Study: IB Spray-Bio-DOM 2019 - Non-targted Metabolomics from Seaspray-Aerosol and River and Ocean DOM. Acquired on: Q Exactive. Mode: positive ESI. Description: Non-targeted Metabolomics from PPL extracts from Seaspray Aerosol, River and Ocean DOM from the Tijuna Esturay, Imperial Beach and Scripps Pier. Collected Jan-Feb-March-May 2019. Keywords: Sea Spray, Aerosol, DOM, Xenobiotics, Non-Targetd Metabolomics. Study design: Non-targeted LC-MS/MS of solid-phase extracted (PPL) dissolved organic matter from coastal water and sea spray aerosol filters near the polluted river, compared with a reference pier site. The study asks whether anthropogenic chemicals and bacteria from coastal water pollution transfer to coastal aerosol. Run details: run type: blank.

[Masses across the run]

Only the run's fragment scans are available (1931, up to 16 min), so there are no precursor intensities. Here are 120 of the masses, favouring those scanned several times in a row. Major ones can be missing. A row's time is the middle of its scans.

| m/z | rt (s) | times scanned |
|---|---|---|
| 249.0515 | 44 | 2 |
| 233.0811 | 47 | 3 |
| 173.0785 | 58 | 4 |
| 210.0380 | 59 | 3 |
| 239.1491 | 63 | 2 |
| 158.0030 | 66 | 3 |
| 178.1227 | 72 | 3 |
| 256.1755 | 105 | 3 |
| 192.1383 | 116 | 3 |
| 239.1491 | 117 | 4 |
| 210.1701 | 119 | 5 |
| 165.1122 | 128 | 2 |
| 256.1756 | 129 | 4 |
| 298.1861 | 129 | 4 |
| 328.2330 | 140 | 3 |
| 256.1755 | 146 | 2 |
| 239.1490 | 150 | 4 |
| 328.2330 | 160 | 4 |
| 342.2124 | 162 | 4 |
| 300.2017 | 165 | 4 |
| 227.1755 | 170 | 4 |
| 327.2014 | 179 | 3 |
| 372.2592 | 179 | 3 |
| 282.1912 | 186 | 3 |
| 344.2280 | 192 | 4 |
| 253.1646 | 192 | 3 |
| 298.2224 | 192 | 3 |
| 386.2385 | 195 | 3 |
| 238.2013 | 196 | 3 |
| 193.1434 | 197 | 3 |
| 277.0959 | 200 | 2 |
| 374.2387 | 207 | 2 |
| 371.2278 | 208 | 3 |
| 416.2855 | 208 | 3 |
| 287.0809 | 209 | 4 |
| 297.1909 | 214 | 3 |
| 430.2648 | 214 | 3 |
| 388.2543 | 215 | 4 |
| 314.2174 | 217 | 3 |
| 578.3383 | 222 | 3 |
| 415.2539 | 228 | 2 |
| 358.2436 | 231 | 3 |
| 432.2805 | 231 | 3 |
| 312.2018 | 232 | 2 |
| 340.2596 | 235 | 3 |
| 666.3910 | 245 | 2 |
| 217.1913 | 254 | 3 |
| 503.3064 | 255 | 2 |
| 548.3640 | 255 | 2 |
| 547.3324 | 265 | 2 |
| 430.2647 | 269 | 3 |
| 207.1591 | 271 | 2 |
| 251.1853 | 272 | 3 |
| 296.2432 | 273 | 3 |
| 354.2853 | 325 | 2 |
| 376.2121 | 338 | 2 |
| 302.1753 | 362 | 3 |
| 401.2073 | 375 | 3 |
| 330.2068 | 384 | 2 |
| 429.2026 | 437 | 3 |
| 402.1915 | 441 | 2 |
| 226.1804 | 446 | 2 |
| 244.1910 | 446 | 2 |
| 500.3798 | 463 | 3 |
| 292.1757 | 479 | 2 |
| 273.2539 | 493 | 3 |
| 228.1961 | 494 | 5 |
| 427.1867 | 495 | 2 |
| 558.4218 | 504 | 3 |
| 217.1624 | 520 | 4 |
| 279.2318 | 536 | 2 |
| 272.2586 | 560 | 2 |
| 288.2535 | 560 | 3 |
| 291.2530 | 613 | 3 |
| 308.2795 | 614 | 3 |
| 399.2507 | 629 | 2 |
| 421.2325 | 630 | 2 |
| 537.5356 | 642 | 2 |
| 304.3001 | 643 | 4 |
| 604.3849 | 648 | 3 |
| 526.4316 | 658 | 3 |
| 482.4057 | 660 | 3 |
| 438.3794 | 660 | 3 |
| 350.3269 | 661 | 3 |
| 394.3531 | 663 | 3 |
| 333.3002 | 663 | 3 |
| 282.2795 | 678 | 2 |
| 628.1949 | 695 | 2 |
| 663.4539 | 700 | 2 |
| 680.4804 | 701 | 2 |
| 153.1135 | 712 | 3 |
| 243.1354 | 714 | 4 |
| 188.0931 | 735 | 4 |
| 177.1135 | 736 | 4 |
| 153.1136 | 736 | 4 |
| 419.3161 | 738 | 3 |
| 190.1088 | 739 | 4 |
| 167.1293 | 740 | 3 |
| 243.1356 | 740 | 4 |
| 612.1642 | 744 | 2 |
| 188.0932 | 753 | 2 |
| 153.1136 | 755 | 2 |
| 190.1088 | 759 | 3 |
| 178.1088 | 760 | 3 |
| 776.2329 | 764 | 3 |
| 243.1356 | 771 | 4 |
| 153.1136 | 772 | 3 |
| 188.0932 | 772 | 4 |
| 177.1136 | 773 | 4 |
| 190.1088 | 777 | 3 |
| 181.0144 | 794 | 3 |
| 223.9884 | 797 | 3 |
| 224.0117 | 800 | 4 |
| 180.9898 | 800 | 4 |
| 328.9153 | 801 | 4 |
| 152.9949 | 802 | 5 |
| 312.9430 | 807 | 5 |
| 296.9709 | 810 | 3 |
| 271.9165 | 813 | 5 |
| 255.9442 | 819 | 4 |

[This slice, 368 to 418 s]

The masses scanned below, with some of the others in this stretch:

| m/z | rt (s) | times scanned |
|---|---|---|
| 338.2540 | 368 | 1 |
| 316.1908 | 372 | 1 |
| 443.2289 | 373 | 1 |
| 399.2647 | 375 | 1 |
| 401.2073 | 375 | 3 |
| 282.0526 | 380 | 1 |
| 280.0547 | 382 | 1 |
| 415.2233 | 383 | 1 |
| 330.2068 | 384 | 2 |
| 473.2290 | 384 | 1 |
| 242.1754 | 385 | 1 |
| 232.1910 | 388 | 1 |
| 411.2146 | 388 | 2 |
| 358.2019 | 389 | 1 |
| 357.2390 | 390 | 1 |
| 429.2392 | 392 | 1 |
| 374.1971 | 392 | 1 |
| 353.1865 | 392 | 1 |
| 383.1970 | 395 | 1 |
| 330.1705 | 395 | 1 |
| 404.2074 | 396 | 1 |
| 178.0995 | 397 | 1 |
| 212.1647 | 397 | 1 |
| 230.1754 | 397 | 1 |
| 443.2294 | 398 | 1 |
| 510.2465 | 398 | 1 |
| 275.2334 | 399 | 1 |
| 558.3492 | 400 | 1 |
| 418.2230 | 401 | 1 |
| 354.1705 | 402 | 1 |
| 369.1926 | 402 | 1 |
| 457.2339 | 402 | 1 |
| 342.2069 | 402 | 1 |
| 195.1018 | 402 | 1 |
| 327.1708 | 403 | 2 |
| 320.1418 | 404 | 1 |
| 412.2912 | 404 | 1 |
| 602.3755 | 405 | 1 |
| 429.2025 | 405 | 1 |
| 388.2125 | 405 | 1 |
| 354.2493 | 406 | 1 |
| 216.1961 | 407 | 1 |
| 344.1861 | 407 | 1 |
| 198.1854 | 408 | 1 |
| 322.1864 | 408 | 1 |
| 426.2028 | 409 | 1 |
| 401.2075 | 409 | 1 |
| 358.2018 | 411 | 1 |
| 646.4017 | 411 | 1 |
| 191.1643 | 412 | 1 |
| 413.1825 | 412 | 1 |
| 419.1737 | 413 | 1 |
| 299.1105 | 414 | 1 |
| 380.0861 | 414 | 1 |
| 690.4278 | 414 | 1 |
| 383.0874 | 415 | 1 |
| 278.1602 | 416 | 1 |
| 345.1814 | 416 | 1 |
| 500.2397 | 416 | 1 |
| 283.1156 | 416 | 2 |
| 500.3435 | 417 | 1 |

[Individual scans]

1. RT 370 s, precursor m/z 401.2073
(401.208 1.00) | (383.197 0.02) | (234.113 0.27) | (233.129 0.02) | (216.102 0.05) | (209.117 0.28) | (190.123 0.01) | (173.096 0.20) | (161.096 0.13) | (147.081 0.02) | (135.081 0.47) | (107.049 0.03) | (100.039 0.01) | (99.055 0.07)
Ion formula C22H29N2O5+; adduct and structure open.
Peak assignments:
- 401.208: C22H29N2O5+ (precursor)
- 234.113: C13H16NO3+ loss of C9H13NO2
- 216.102: C13H14NO2+ loss of C9H15NO3
- 209.117: C12H17O3+ loss of C10H12N2O2
- 173.096: C12H13O+
- 161.096: C11H13O+
- 147.081: C10H11O+
- 135.081: C9H11O+
- 107.049: C7H7O+
- 99.055: C4H7N2O+

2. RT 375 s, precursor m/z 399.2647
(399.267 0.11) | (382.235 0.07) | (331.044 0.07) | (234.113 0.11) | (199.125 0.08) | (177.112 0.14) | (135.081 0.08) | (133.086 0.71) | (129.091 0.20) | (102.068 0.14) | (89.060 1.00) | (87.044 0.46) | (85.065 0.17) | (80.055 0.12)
By mass alone: 135.081 C9H11O+, 133.086 C6H13O3+, 129.091 C7H13O2+, 89.060 C4H9O2+, 87.044 C4H7O2+, 85.065 C5H9O+. No formula scored well. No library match.

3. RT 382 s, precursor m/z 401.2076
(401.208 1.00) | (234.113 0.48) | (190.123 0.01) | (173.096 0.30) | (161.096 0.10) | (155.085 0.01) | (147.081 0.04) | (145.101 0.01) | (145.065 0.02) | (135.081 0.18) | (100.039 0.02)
C22H29N2O5+; most likely C22H28N2O5 as [M+H]+. No structure assigned.
Peak assignments:
- 401.208: C22H29N2O5+ (precursor)
- 234.113: C13H16NO3+ loss of C9H13NO2
- 173.096: C12H13O+
- 161.096: C11H13O+
- 147.081: C10H11O+
- 135.081: C9H11O+
- 100.039: C4H6NO2+
Ranked candidates for C22H28N2O5 [M+H]+:
- CC(Cc1ccc(OCC2CNC(=O)O2)cc1)NCC(O)COc1ccccc1 (in silico) 20%
- not listed 80%

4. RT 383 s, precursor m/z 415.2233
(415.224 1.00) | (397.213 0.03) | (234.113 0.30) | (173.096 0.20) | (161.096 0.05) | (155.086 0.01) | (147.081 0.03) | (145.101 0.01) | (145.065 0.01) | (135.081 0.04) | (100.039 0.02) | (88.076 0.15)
C23H31N2O5+; most likely C23H30N2O5 as [M+H]+. No structure assigned.
Peak assignments:
- 415.224: C23H31N2O5+ (precursor)
- 397.213: C23H29N2O4+ loss of H2O
- 234.113: C13H16NO3+ loss of C10H15NO2
- 173.096: C12H13O+
- 161.096: C11H13O+
- 147.081: C10H11O+
- 145.101: C11H13+
- 135.081: C9H11O+
- 100.039: C4H6NO2+
- 88.076: C4H10NO+

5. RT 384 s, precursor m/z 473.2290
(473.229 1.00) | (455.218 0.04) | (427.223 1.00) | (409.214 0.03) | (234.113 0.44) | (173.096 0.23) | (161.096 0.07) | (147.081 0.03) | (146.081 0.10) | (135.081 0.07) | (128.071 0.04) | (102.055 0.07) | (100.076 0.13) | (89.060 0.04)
C25H33N2O7+; most likely C25H32N2O7 as [M+H]+. No structure assigned.
Peak assignments:
- 473.229: C25H33N2O7+ (precursor)
- 427.223: C24H31N2O5+ loss of CH2O2
- 234.113: C13H16NO3+
- 173.096: C12H13O+
- 161.096: C11H13O+
- 146.081: C6H12NO3+
- 135.081: C9H11O+
- 128.071: C6H10NO2+
- 102.055: C4H8NO2+
- 100.076: C5H10NO+
Ranked candidates for C25H32N2O7 [M+H]+:
- CC(NCC(O)COc1ccc(C(C)(C)c2ccc(OCC3CNC(=O)O3)cc2)cc1)C(=O)O (in silico) 10%
- not listed 90%

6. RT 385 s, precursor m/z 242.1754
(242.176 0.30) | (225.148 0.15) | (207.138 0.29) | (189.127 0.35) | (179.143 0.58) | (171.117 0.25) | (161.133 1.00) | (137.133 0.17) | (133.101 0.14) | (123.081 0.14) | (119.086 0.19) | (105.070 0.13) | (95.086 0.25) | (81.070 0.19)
Ion formula C13H24NO3+; adduct and structure open.
Peak assignments:
- 242.176: C13H24NO3+ (precursor)
- 225.148: C13H21O3+ loss of NH3
- 207.138: C13H19O2+ loss of H2O + NH3
- 189.127: C13H17O+ loss of 2 H2O + NH3
- 179.143: C12H19O+ loss of CH5NO2
- 171.117: C13H15+
- 161.133: C12H17+
- 137.133: C10H17+ loss of C3H7NO3
- 133.101: C10H13+
- 123.081: C8H11O+ loss of C5H13NO2
- 119.086: C9H11+
- 105.070: C8H9+
- 95.086: C7H11+ loss of C6H13NO3
- 81.070: C6H9+ loss of C7H15NO3

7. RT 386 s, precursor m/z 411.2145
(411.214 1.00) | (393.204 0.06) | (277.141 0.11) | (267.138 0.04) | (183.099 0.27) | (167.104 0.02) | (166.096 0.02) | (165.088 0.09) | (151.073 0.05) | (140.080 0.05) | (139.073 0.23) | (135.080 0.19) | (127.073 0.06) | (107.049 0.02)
C21H27N6O3+; most likely C21H26N6O3 as [M+H]+. No structure assigned. Likely class: Benzene and substituted derivatives.
Peak assignments:
- 411.214: C21H27N6O3+ (precursor)
- 393.204: C21H25N6O2+ loss of H2O
- 277.141: C12H17N6O2+ loss of C9H10O
- 183.099: C6H11N6O+
- 167.104: C6H11N6+
- 165.088: C6H9N6+
- 135.080: C9H11O+
- 107.049: C7H7O+
Ranked candidates for C21H26N6O3 [M+H]+:
- CC(C)(c1ccc(O)cc1)c1ccc(OCC(O)CNc2nc(N)nc(N)n2)cc1 (in silico) 21%
- not listed 79%

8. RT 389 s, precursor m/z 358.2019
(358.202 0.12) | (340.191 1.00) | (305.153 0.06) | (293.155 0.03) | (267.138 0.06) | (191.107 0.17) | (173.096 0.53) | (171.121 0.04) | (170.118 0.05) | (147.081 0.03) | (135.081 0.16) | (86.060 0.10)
Ion formula C21H28NO4+; adduct and structure open. Likely class: Benzene and substituted derivatives.
Peak assignments:
- 358.202: C21H28NO4+ (precursor)
- 340.191: C21H26NO3+ loss of H2O
- 305.153: C21H21O2+ loss of 2 H2O + NH3
- 267.138: C18H19O2+ loss of C3H9NO2
- 191.107: C12H15O2+ loss of C9H13NO2
- 173.096: C12H13O+ loss of C9H15NO3
- 170.118: C9H16NO2+ loss of C12H12O2
- 135.081: C9H11O+
- 86.060: C4H8NO+

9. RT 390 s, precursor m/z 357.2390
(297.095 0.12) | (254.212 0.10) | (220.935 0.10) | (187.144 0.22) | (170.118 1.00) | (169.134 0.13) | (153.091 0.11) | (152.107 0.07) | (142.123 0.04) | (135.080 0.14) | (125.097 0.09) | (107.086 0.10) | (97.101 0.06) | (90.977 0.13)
C18H33N2O5+; most likely C18H32N2O5 as [M+H]+. No structure assigned.
Peak assignments:
- 254.212: C15H28NO2+ loss of C3H5NO3
- 187.144: C9H19N2O2+ loss of C9H14O3
- 170.118: C9H16NO2+ loss of C9H17NO3
- 169.134: C9H17N2O+ loss of C9H16O4
- 153.091: C9H13O2+
- 152.107: C9H14NO+
- 135.080: C9H11O+
- 125.097: C8H13O+
- 107.086: C8H11+
- 97.101: C7H13+
Ranked candidates for C18H32N2O5 [M+H]+:
- NC(=O)CCCCCCCC(=O)NC(=O)CCCCCCCC(=O)O (in silico) 19%
- not listed 81%

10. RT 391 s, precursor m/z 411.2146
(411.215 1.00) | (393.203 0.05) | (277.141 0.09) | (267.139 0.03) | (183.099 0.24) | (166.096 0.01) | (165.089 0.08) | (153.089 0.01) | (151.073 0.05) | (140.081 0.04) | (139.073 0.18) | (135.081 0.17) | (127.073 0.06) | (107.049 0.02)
C21H27N6O3+; most likely C21H26N6O3 as [M+H]+. No structure assigned.
Peak assignments:
- 411.215: C21H27N6O3+ (precursor)
- 393.203: C21H25N6O2+ loss of H2O
- 277.141: C12H17N6O2+ loss of C9H10O
- 183.099: C6H11N6O+
- 165.089: C6H9N6+
- 135.081: C9H11O+
- 107.049: C7H7O+
Ranked candidates for C21H26N6O3 [M+H]+:
- CC(C)(c1ccc(O)cc1)c1ccc(OCC(O)CNc2nc(N)nc(N)n2)cc1 (in silico) 21%
- not listed 79%

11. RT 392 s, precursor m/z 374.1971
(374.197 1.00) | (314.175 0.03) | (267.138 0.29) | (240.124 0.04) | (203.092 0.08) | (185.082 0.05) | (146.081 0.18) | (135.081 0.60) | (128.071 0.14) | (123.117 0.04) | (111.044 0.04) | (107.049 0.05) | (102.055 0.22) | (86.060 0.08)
C21H28NO5+; most likely C21H27NO5 as [M+H]+. No structure assigned.
Peak assignments:
- 374.197: C21H28NO5+ (precursor)
- 314.175: C19H24NO3+ loss of C2H4O2
- 267.138: C18H19O2+ loss of C3H9NO3
- 240.124: C12H18NO4+ loss of C9H10O
- 203.092: C9H15O5+ loss of C12H13N
- 185.082: C9H13O4+ loss of C12H15NO
- 146.081: C6H12NO3+
- 135.081: C9H11O+
- 128.071: C6H10NO2+
- 123.117: C9H15+
- 111.044: C6H7O2+
- 107.049: C7H7O+
- 102.055: C4H8NO2+
- 86.060: C4H8NO+

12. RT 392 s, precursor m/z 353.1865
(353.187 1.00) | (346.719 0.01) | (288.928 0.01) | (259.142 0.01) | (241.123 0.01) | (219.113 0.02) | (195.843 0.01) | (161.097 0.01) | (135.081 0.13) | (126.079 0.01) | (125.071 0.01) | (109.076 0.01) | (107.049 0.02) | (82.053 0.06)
Ion formula C21H25N2O3+; adduct and structure open.
Peak assignments:
- 353.187: C21H25N2O3+ (precursor)
- 241.123: C16H17O2+ loss of C5H8N2O
- 219.113: C12H15N2O2+ loss of C9H10O
- 161.097: C11H13O+ loss of C10H12N2O2
- 135.081: C9H11O+
- 125.071: C6H9N2O+
- 109.076: C6H9N2+
- 107.049: C7H7O+

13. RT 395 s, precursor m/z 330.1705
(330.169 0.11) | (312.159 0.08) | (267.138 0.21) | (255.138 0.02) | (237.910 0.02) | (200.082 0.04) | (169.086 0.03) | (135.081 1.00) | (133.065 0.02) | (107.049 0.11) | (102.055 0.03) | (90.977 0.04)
Ion formula C19H24NO4+; adduct and structure open.
Peak assignments:
- 330.169: C19H24NO4+ (precursor)
- 312.159: C19H22NO3+ loss of H2O
- 267.138: C18H19O2+ loss of CH5NO2
- 135.081: C9H11O+ loss of C10H13NO3
- 107.049: C7H7O+

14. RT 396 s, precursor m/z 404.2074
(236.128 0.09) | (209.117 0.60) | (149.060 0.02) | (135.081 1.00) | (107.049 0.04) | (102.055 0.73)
C22H30NO6+; most likely C22H29NO6 as [M+H]+. No structure assigned.
Peak assignments:
- 236.128: C13H18NO3+ loss of C9H12O3
- 209.117: C12H17O3+ loss of C10H13NO3
- 135.081: C9H11O+
- 107.049: C7H7O+
- 102.055: C4H8NO2+

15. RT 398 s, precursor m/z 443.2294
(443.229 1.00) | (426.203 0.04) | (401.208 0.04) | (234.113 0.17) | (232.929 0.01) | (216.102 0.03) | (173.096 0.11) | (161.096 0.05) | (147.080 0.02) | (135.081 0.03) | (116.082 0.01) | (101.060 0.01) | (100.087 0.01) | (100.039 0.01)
Tentative composition C23H31N4O5+.
Peak assignments:
- 443.229: C23H31N4O5+ (precursor)
- 426.203: C23H28N3O5+ loss of NH3
- 401.208: C22H29N2O5+ loss of CH2N2
- 234.113: C13H16NO3+
- 216.102: C13H14NO2+
- 173.096: C12H13O+
- 161.096: C11H13O+
- 147.080: C10H11O+
- 135.081: C9H11O+
- 116.082: C4H10N3O+
- 101.060: C5H9O2+
- 100.087: C4H10N3+
- 100.039: C4H6NO2+

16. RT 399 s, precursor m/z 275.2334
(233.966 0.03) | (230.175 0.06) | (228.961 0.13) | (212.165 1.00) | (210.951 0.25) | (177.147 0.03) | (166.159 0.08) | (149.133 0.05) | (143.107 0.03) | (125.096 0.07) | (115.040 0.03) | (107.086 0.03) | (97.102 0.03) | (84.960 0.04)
C14H31N2O3+; most likely C14H27NO3 as [M+NH4]+. No structure assigned.
Peak assignments:
- 230.175: C12H24NO3+ loss of C2H7N
- 212.165: C12H22NO2+
- 166.159: C11H20N+
- 149.133: C11H17+
- 125.096: C8H13O+
Ranked candidates for C14H27NO3 [M+NH4]+:
- 12-(dimethylamino)-12-oxododecanoic acid, CN(C)C(=O)CCCCCCCCCCC(=O)O 24%
- 12-(ethylamino)-12-oxododecanoic acid, CCNC(=O)CCCCCCCCCCC(=O)O 21%
- N-Lauroylglycine, CCCCCCCCCCCC(=O)NCC(=O)O 3%
- not listed 52%

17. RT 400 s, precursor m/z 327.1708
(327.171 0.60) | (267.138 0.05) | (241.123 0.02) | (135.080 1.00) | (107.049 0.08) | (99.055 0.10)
C19H23N2O3+; most likely C19H22N2O3 as [M+H]+. No structure assigned.
Peak assignments:
- 327.171: C19H23N2O3+ (precursor)
- 267.138: C18H19O2+ loss of CH4N2O
- 135.080: C9H11O+ loss of C10H12N2O2
- 107.049: C7H7O+
- 99.055: C4H7N2O+
Ranked candidates for C19H22N2O3 [M+H]+:
- CC(C)(c1ccc(O)cc1)c1ccc(OCC2CN=C(N)O2)cc1 (in silico) 20%
- not listed 80%

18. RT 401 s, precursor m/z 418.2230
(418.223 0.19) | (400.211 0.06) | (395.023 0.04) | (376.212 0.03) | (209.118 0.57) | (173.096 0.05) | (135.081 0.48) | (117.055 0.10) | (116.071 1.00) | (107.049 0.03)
Ion formula C23H32NO6+; adduct and structure open. Likely class: Benzene and substituted derivatives.
Peak assignments:
- 418.223: C23H32NO6+ (precursor)
- 400.211: C23H30NO5+ loss of H2O
- 209.118: C12H17O3+
- 173.096: C12H13O+
- 135.081: C9H11O+
- 117.055: C5H9O3+
- 116.071: C5H10NO2+

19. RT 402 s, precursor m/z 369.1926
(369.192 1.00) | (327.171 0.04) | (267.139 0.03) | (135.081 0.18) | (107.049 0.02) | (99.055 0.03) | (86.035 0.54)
Best formula C20H24N4O3 as [M+H]+; not identified further.
Peak assignments:
- 369.192: C20H25N4O3+ (precursor)
- 327.171: C19H23N2O3+ loss of CH2N2
- 267.139: C18H19O2+ loss of C2H6N4O
- 135.081: C9H11O+
- 99.055: C4H7N2O+

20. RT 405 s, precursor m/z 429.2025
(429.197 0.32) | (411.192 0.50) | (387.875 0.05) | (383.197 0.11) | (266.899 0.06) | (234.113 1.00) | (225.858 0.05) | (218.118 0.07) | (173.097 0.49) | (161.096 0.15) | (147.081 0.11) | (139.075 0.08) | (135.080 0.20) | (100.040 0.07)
C23H29N2O6+; most likely C23H28N2O6 as [M+H]+. No structure assigned.
Peak assignments:
- 411.192: C23H27N2O5+ loss of H2O
- 383.197: C22H27N2O4+ loss of CH2O2
- 234.113: C13H16NO3+ loss of C10H13NO3
- 218.118: C13H16NO2+
- 173.097: C12H13O+
- 161.096: C11H13O+
- 147.081: C10H11O+
- 139.075: C8H11O2+
- 135.080: C9H11O+
- 100.040: C4H6NO2+
Ranked candidates for C23H28N2O6 [M+H]+:
- CC(C)(c1ccc(OCC(O)CNC=O)cc1)c1ccc(OCC2CNC(=O)O2)cc1 (in silico) 15%
- not listed 85%

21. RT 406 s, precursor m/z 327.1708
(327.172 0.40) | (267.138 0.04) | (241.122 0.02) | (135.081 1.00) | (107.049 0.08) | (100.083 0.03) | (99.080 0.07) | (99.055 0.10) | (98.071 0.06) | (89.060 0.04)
C19H23N2O3+; most likely C19H22N2O3 as [M+H]+. No structure assigned. Likely class: Benzene and substituted derivatives.
Peak assignments:
- 327.172: C19H23N2O3+ (precursor)
- 135.081: C9H11O+ loss of C10H12N2O2
- 107.049: C7H7O+
- 99.080: C6H11O+
- 99.055: C4H7N2O+
Ranked candidates for C19H22N2O3 [M+H]+:
- CC(C)(c1ccc(O)cc1)c1ccc(OCC2CN=C(N)O2)cc1 (in silico) 20%
- not listed 80%

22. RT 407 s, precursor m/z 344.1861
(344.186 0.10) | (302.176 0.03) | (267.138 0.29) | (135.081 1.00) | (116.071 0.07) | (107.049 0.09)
Ion formula C20H26NO4+; adduct and structure open. Likely class: Benzene and substituted derivatives.
Peak assignments:
- 344.186: C20H26NO4+ (precursor)
- 267.138: C18H19O2+ loss of C2H7NO2
- 135.081: C9H11O+
- 116.071: C5H10NO2+
- 107.049: C7H7O+

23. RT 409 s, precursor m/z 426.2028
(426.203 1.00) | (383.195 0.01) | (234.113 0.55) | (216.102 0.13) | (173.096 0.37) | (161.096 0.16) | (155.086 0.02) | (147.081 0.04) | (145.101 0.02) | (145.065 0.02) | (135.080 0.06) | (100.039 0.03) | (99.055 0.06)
Ion formula C23H28N3O5+; adduct and structure open.
Peak assignments:
- 426.203: C23H28N3O5+ (precursor)
- 234.113: C13H16NO3+ loss of C10H12N2O2
- 216.102: C13H14NO2+
- 173.096: C12H13O+
- 161.096: C11H13O+
- 147.081: C10H11O+
- 135.080: C9H11O+
- 100.039: C4H6NO2+
- 99.055: C4H7N2O+

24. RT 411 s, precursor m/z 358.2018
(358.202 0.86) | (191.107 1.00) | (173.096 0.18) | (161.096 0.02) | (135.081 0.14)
Level 2: Bisphenol A diglycidyl ether | C21H24O4 | [M+NH4]+ | CC(C)(c1ccc(OCC2CO2)cc1)c1ccc(OCC2CO2)cc1.
Peak assignments:
- 358.202: C21H28NO4+ (precursor)
- 191.107: C12H15O2+ loss of C9H13NO2
- 173.096: C12H13O+ loss of C9H15NO3
- 161.096: C11H13O+ loss of C10H15NO3
- 135.081: C9H11O+

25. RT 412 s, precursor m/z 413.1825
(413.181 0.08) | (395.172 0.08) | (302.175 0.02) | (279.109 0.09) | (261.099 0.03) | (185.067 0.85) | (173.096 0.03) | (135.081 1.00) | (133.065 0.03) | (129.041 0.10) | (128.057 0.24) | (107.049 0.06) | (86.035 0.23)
C21H25N4O5+; most likely C21H24N4O5 as [M+H]+. No structure assigned.
Peak assignments:
- 413.181: C21H25N4O5+ (precursor)
- 395.172: C21H23N4O4+ loss of H2O
- 279.109: C12H15N4O4+ loss of C9H10O
- 185.067: C6H9N4O3+
- 135.081: C9H11O+
- 107.049: C7H7O+

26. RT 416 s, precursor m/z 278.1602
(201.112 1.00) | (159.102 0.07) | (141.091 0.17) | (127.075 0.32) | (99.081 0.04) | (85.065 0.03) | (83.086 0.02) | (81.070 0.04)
C12H24NO6+; most likely C12H20O6 as [M+NH4]+. No structure assigned.
Peak assignments:
- 201.112: C10H17O4+ loss of C2H7NO2
- 159.102: C8H15O3+ loss of C4H9NO3
- 141.091: C8H13O2+ loss of C4H11NO4
- 127.075: C7H11O2+ loss of C5H13NO4

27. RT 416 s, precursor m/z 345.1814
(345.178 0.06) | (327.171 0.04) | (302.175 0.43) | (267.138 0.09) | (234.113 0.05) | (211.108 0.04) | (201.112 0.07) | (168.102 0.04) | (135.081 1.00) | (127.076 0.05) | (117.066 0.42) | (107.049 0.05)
C19H25N2O4+; most likely C19H24N2O4 as [M+H]+. No structure assigned.
Peak assignments:
- 345.178: C19H25N2O4+ (precursor)
- 327.171: C19H23N2O3+ loss of H2O
- 302.175: C18H24NO3+ loss of HNCO
- 267.138: C18H19O2+ loss of CH6N2O2
- 234.113: C13H16NO3+ loss of C6H9NO
- 211.108: C10H15N2O3+ loss of C9H10O
- 201.112: C10H17O4+ loss of C9H8N2
- 135.081: C9H11O+
- 127.076: C7H11O2+
- 117.066: C4H9N2O2+
- 107.049: C7H7O+
Ranked candidates for C19H24N2O4 [M+H]+:
- CC(C)(c1ccc(O)cc1)c1ccc(OCC(O)CNC(N)=O)cc1 (in silico) 14%
- not listed 86%

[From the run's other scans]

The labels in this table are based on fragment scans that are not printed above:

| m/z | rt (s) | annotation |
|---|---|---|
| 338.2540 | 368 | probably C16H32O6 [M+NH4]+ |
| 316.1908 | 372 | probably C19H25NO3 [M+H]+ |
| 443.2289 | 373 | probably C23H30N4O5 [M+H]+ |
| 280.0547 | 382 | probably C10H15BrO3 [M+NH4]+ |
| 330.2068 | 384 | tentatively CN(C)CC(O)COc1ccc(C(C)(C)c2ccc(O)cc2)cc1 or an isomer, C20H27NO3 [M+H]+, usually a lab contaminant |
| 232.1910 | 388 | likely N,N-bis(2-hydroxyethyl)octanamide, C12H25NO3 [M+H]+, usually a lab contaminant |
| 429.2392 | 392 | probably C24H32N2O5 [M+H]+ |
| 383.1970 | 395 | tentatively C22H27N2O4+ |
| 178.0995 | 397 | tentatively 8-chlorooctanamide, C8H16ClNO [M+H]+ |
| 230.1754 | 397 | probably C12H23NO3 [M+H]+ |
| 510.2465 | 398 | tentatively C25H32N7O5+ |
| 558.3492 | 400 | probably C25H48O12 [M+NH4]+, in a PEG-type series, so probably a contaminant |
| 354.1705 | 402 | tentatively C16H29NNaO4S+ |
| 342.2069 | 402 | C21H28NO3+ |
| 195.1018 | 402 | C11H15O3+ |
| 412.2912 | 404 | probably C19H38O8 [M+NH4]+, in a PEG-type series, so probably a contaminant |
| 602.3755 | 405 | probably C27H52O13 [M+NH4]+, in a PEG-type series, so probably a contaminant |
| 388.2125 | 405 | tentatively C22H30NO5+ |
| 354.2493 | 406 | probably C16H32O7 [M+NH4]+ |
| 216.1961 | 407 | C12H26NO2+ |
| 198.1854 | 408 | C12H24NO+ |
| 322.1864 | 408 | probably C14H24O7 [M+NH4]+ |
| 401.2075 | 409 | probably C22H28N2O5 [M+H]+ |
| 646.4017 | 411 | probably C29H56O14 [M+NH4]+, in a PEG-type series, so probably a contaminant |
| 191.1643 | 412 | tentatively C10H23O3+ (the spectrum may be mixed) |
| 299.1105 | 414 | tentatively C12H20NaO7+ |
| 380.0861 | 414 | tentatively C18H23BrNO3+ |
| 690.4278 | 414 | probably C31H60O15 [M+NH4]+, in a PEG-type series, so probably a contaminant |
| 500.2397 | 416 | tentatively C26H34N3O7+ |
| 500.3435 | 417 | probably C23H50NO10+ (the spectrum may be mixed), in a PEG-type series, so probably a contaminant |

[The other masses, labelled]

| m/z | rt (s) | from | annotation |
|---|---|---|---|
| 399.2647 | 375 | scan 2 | unlabelled |
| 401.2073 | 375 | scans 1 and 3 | probably C22H28N2O5 [M+H]+ |
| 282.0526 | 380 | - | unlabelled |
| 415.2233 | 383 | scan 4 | probably C23H30N2O5 [M+H]+ |
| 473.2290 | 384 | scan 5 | probably C25H32N2O7 [M+H]+ |
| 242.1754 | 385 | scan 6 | C13H24NO3+ |
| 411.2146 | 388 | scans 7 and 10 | probably C21H26N6O3 [M+H]+ |
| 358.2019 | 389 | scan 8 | C21H28NO4+ |
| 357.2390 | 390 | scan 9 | probably C18H32N2O5 [M+H]+ |
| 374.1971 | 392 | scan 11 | probably C21H27NO5 [M+H]+ |
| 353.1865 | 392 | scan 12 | C21H25N2O3+ |
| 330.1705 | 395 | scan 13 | C19H24NO4+ |
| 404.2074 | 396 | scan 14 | probably C22H29NO6 [M+H]+ |
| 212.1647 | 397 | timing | probably [M+H-H2O]+ of the molecule that gives 230.1754 (C12H23NO3) |
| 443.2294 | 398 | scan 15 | tentatively C23H31N4O5+ |
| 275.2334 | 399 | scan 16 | probably C14H27NO3 [M+NH4]+ |
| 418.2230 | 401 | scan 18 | C23H32NO6+ |
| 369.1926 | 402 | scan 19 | probably C20H24N4O3 [M+H]+ |
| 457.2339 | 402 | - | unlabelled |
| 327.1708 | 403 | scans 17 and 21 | probably C19H22N2O3 [M+H]+ |
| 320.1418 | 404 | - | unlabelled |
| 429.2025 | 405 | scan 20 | probably C23H28N2O6 [M+H]+ |
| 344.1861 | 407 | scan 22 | C20H26NO4+ |
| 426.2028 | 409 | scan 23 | C23H28N3O5+ |
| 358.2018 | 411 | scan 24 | putatively Bisphenol A diglycidyl ether, C21H24O4 [M+NH4]+, usually a lab contaminant |
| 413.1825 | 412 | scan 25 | probably C21H24N4O5 [M+H]+ |
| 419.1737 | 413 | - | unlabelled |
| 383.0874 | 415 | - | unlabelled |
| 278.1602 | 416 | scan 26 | probably C12H20O6 [M+NH4]+ |
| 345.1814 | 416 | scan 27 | probably C19H24N2O4 [M+H]+ |
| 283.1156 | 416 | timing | probably [M+Na]+ of the molecule that gives 278.1602 (C12H20O6) |

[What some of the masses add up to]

- At 397 s, 2 masses probably come from one molecule, C12H23NO3: 230.1754 [M+H]+ and 212.1647 [M+H-H2O]+.
- At 416 s, 2 masses probably come from one molecule, C12H20O6: 278.1602 [M+NH4]+ and 283.1156 [M+Na]+.